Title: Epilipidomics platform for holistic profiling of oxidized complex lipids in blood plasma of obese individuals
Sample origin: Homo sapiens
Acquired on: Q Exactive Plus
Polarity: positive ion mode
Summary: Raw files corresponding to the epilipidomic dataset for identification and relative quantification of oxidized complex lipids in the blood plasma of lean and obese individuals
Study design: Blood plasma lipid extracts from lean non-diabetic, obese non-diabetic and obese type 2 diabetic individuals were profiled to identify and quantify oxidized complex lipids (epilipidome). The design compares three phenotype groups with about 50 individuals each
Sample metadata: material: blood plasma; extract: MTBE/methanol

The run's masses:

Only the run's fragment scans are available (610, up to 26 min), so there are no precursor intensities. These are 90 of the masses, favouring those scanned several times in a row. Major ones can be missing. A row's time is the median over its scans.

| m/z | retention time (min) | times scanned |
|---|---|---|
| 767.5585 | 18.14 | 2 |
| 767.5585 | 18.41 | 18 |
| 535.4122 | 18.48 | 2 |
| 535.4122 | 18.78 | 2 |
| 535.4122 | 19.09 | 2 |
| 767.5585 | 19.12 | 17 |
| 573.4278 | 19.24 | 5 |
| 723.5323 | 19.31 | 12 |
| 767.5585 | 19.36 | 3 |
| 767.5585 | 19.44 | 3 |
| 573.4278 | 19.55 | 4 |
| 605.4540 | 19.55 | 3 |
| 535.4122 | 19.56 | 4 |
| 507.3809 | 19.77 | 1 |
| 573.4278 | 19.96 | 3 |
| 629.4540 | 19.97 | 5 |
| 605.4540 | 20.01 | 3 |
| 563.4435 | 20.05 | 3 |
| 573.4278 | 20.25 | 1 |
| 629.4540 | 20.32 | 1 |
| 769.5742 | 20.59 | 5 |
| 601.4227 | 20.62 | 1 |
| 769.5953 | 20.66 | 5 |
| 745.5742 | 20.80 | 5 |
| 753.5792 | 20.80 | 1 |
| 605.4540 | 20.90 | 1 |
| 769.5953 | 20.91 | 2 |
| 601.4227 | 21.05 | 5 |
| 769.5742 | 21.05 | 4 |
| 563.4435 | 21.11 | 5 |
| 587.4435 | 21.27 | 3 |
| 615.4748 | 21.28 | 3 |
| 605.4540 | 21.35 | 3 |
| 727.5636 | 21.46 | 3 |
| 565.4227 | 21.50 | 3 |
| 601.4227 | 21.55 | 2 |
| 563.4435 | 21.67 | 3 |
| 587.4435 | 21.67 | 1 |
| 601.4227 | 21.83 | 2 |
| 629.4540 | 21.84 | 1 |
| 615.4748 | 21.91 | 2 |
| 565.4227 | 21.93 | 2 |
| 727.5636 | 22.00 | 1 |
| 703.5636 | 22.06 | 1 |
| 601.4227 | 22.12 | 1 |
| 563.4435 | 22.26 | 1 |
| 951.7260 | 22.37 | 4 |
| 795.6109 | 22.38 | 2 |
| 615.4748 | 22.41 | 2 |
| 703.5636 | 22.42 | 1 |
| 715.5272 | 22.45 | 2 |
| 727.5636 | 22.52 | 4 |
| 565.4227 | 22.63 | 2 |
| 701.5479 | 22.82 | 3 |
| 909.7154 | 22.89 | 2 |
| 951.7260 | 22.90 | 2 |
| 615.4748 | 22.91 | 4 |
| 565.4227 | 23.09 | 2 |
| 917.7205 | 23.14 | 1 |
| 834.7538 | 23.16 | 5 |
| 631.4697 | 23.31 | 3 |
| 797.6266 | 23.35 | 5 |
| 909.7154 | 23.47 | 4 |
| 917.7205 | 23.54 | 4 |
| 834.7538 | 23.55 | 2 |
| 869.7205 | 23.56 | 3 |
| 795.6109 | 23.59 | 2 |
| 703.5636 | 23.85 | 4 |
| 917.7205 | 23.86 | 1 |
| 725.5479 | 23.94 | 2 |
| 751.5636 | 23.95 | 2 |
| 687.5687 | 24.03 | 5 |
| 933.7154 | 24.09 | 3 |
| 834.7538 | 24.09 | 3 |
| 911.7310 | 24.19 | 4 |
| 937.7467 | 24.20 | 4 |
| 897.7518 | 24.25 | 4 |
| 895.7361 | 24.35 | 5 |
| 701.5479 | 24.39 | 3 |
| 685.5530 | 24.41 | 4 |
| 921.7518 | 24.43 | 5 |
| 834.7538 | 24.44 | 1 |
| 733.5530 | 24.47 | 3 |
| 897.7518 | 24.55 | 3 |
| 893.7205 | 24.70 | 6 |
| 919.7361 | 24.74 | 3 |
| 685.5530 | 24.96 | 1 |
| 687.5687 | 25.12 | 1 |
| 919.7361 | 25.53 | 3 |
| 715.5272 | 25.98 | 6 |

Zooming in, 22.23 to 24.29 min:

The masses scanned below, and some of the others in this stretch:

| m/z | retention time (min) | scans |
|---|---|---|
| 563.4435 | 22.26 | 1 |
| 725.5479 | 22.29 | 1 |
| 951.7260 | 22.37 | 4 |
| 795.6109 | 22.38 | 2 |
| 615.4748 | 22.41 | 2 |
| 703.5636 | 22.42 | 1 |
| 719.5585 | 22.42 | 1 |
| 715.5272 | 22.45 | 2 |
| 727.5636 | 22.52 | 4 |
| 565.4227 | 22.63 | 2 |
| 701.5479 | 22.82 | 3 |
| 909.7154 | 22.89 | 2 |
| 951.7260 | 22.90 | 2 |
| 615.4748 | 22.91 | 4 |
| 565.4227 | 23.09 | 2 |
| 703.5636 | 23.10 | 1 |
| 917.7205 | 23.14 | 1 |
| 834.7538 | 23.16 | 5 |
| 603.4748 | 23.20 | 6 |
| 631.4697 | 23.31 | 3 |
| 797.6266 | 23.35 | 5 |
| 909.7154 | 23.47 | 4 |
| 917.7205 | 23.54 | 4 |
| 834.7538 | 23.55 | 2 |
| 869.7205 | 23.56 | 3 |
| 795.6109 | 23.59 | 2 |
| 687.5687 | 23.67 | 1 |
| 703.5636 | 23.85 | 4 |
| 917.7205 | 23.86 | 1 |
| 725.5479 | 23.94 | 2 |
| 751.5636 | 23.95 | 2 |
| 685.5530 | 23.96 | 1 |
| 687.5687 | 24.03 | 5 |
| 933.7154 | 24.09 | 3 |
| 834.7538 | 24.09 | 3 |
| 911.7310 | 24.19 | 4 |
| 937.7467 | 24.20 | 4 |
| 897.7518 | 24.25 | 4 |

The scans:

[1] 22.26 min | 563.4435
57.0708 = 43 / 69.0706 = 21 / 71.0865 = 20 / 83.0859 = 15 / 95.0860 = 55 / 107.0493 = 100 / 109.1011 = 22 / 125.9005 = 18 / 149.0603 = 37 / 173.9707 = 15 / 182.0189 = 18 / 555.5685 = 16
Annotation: Small ions: 107.0493 C7H7O+, 95.0860 C7H11+, 83.0859 C6H11+, 69.0706 C5H9+.

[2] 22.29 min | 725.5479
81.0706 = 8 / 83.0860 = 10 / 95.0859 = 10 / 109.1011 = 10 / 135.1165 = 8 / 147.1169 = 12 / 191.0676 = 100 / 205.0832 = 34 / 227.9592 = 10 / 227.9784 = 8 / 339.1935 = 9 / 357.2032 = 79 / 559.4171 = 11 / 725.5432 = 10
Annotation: Small ions: 95.0859 C7H11+, 83.0860 C6H11+, 81.0706 C6H9+.

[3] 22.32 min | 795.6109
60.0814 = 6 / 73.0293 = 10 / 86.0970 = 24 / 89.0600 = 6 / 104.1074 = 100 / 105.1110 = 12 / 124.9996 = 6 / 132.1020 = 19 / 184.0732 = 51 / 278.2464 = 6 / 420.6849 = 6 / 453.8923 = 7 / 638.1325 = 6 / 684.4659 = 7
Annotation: Small ions: 132.1020 C6H14NO2+, 104.1074 C5H14NO+, 89.0600 C4H9O2+, 86.0970 C5H12N+, 60.0814 C3H10N+.

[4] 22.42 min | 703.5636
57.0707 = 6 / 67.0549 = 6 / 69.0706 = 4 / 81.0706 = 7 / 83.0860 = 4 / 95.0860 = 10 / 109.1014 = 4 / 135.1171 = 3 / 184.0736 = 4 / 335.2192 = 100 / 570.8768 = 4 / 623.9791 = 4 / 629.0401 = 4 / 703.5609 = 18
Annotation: Tentative composition C45H76NaO4+.

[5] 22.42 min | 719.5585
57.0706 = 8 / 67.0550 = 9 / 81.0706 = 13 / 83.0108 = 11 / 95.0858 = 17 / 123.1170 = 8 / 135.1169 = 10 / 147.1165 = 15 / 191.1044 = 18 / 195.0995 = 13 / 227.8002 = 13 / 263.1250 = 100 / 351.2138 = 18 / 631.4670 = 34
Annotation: Tentative composition C45H76NaO5+.

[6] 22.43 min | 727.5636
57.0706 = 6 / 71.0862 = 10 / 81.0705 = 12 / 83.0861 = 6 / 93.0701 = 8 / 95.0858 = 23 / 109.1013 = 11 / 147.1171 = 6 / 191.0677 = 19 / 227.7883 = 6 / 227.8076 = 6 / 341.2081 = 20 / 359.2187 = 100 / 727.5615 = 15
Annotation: Tentative composition C47H76NaO4+.

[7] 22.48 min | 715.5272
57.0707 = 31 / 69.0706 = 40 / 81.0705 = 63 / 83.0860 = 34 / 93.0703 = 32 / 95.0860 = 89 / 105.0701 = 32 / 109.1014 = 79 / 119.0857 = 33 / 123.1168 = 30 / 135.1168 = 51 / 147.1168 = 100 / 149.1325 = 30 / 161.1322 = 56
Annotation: Small ions: 119.0857 C9H11+, 109.1014 C8H13+, 105.0701 C8H9+, 95.0860 C7H11+, 93.0703 C7H9+, 83.0860 C6H11+, 81.0705 C6H9+, 69.0706 C5H9+.

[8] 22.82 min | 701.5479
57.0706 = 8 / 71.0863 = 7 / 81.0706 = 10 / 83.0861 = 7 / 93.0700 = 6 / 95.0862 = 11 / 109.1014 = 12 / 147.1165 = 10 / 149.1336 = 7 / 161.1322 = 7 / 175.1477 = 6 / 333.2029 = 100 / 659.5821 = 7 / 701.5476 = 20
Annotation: Small ions: 109.1014 C8H13+, 95.0862 C7H11+, 93.0700 C7H9+, 83.0861 C6H11+, 81.0706 C6H9+, 57.0706 C4H9+.

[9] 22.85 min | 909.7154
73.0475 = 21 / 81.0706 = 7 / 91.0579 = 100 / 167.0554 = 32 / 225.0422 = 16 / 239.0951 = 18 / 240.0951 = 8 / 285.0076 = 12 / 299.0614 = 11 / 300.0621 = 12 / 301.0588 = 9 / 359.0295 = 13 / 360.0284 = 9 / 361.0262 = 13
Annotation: Small ions: 81.0706 C6H9+.

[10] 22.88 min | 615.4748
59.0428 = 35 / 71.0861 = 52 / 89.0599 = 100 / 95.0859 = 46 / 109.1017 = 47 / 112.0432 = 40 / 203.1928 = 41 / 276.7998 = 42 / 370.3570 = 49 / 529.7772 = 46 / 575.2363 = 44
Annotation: A weak lead: PA O-32:1, C35H69O7P, [M+H-H2O]+.
Peak formulas, by exact mass: 71.0861 C5H11+ | 95.0859 C7H11+ | 109.1017 C8H13+

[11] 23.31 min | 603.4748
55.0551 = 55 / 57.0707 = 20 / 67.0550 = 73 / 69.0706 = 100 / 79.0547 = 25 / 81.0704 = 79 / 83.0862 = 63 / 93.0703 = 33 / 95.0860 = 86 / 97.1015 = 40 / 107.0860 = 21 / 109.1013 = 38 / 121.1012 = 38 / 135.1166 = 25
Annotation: Small ions: 109.1013 C8H13+, 107.0860 C8H11+, 97.1015 C7H13+, 95.0860 C7H11+, 93.0703 C7H9+, 83.0862 C6H11+, 81.0704 C6H9+, 79.0547 C6H7+, 69.0706 C5H9+. Ranked ion formulas (unconfirmed): C34H68O6P+ 0.46.

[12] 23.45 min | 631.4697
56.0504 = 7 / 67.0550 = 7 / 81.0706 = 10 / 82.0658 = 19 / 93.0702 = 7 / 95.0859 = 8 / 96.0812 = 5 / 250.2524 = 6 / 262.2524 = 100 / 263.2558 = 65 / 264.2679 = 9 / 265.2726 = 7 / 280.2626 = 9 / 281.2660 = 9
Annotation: Small ions: 96.0812 C6H10N+, 95.0859 C7H11+, 93.0702 C7H9+, 82.0658 C5H8N+, 81.0706 C6H9+.

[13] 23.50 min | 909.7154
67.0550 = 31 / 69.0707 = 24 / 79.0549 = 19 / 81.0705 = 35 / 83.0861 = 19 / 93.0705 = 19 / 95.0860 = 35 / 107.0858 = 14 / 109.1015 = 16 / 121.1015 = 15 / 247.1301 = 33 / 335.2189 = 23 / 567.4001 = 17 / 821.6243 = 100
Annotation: Tentative composition C55H98NaO8+.
Peak formulas, by exact mass: 67.0550 C5H7+ | 69.0707 C5H9+ | 79.0549 C6H7+ | 81.0705 C6H9+ | 83.0861 C6H11+ | 93.0705 C7H9+ | 95.0860 C7H11+ | 107.0858 C8H11+ | 109.1015 C8H13+ | 121.1015 C9H13+

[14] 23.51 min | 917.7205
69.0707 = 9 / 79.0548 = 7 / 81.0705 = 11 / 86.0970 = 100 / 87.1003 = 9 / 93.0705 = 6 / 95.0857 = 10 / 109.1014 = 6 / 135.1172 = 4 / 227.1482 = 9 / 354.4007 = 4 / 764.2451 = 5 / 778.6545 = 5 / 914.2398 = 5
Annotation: Small ions: 109.1014 C8H13+, 95.0857 C7H11+, 93.0705 C7H9+, 86.0970 C5H12N+, 81.0705 C6H9+, 79.0548 C6H7+.

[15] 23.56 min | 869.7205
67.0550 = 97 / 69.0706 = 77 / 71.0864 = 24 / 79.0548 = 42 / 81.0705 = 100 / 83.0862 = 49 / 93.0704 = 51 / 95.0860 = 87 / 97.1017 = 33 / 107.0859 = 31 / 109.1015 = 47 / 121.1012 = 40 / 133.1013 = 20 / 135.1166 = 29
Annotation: Small ions: 133.1013 C10H13+, 121.1012 C9H13+, 109.1015 C8H13+, 107.0859 C8H11+, 97.1017 C7H13+, 95.0860 C7H11+, 93.0704 C7H9+, 83.0862 C6H11+, 81.0705 C6H9+, 79.0548 C6H7+, 69.0706 C5H9+.

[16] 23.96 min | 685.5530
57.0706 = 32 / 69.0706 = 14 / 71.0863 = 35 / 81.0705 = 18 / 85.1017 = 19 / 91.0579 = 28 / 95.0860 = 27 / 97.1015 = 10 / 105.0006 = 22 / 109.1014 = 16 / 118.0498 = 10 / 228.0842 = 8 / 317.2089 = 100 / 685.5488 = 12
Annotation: Tentative composition C45H74NaO3+.
Peak formulas, by exact mass: 57.0706 C4H9+ | 69.0706 C5H9+ | 71.0863 C5H11+ | 81.0705 C6H9+ | 85.1017 C6H13+ | 95.0860 C7H11+ | 97.1015 C7H13+ | 109.1014 C8H13+ | 685.5488 C45H74NaO3+ (precursor)

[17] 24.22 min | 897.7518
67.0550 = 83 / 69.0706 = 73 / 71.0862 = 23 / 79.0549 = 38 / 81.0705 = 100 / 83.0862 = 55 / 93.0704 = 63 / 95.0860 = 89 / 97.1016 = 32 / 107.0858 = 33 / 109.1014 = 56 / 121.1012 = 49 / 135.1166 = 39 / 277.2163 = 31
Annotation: Small ions: 121.1012 C9H13+, 109.1014 C8H13+, 107.0858 C8H11+, 97.1016 C7H13+, 95.0860 C7H11+, 93.0704 C7H9+, 83.0862 C6H11+, 81.0705 C6H9+, 79.0549 C6H7+, 71.0862 C5H11+, 69.0706 C5H9+.

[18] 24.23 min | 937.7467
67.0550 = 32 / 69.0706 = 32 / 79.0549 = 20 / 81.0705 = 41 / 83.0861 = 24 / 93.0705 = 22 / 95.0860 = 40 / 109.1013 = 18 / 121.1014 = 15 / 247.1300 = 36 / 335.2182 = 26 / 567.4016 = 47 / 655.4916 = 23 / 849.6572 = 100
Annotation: Tentative composition C57H102NaO8+.
Peak formulas, by exact mass: 67.0550 C5H7+ | 69.0706 C5H9+ | 79.0549 C6H7+ | 81.0705 C6H9+ | 83.0861 C6H11+ | 93.0705 C7H9+ | 95.0860 C7H11+ | 109.1013 C8H13+ | 121.1014 C9H13+ | 655.4916 C39H68NaO6+

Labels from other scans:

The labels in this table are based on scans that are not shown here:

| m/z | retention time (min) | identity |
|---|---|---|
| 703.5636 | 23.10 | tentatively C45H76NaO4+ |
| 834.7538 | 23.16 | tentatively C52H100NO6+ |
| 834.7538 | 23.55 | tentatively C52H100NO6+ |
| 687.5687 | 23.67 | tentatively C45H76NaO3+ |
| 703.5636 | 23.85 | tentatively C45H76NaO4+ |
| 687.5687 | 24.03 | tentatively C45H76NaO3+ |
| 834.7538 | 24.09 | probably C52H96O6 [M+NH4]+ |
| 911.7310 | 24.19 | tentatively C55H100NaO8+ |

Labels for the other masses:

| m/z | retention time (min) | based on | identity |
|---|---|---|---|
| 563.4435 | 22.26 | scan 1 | no label |
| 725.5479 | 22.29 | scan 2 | no label |
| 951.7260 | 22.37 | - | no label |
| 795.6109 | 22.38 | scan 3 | no label |
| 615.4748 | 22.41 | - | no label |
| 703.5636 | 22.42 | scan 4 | tentatively C45H76NaO4+ |
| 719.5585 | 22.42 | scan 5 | tentatively C45H76NaO5+ |
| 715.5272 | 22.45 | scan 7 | no label |
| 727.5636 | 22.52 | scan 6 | tentatively C47H76NaO4+ |
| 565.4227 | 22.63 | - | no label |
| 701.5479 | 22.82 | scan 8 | no label |
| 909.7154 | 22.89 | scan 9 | no label |
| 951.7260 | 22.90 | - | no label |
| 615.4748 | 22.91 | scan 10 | tentatively PA O-32:1, C35H69O7P [M+H-H2O]+ |
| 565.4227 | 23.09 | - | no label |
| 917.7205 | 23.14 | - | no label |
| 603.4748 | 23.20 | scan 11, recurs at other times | no label (perhaps background, or a peak's tail) |
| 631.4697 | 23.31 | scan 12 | no label |
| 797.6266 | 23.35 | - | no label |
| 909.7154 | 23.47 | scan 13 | tentatively C55H98NaO8+ |
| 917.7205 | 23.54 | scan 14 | no label |
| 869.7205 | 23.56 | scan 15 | no label |
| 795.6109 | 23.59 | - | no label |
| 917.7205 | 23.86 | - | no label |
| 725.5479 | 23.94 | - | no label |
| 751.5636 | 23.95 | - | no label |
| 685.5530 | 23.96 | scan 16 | tentatively C45H74NaO3+ |
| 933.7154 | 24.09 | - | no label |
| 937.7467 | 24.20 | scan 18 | tentatively C57H102NaO8+ |
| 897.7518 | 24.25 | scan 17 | no label |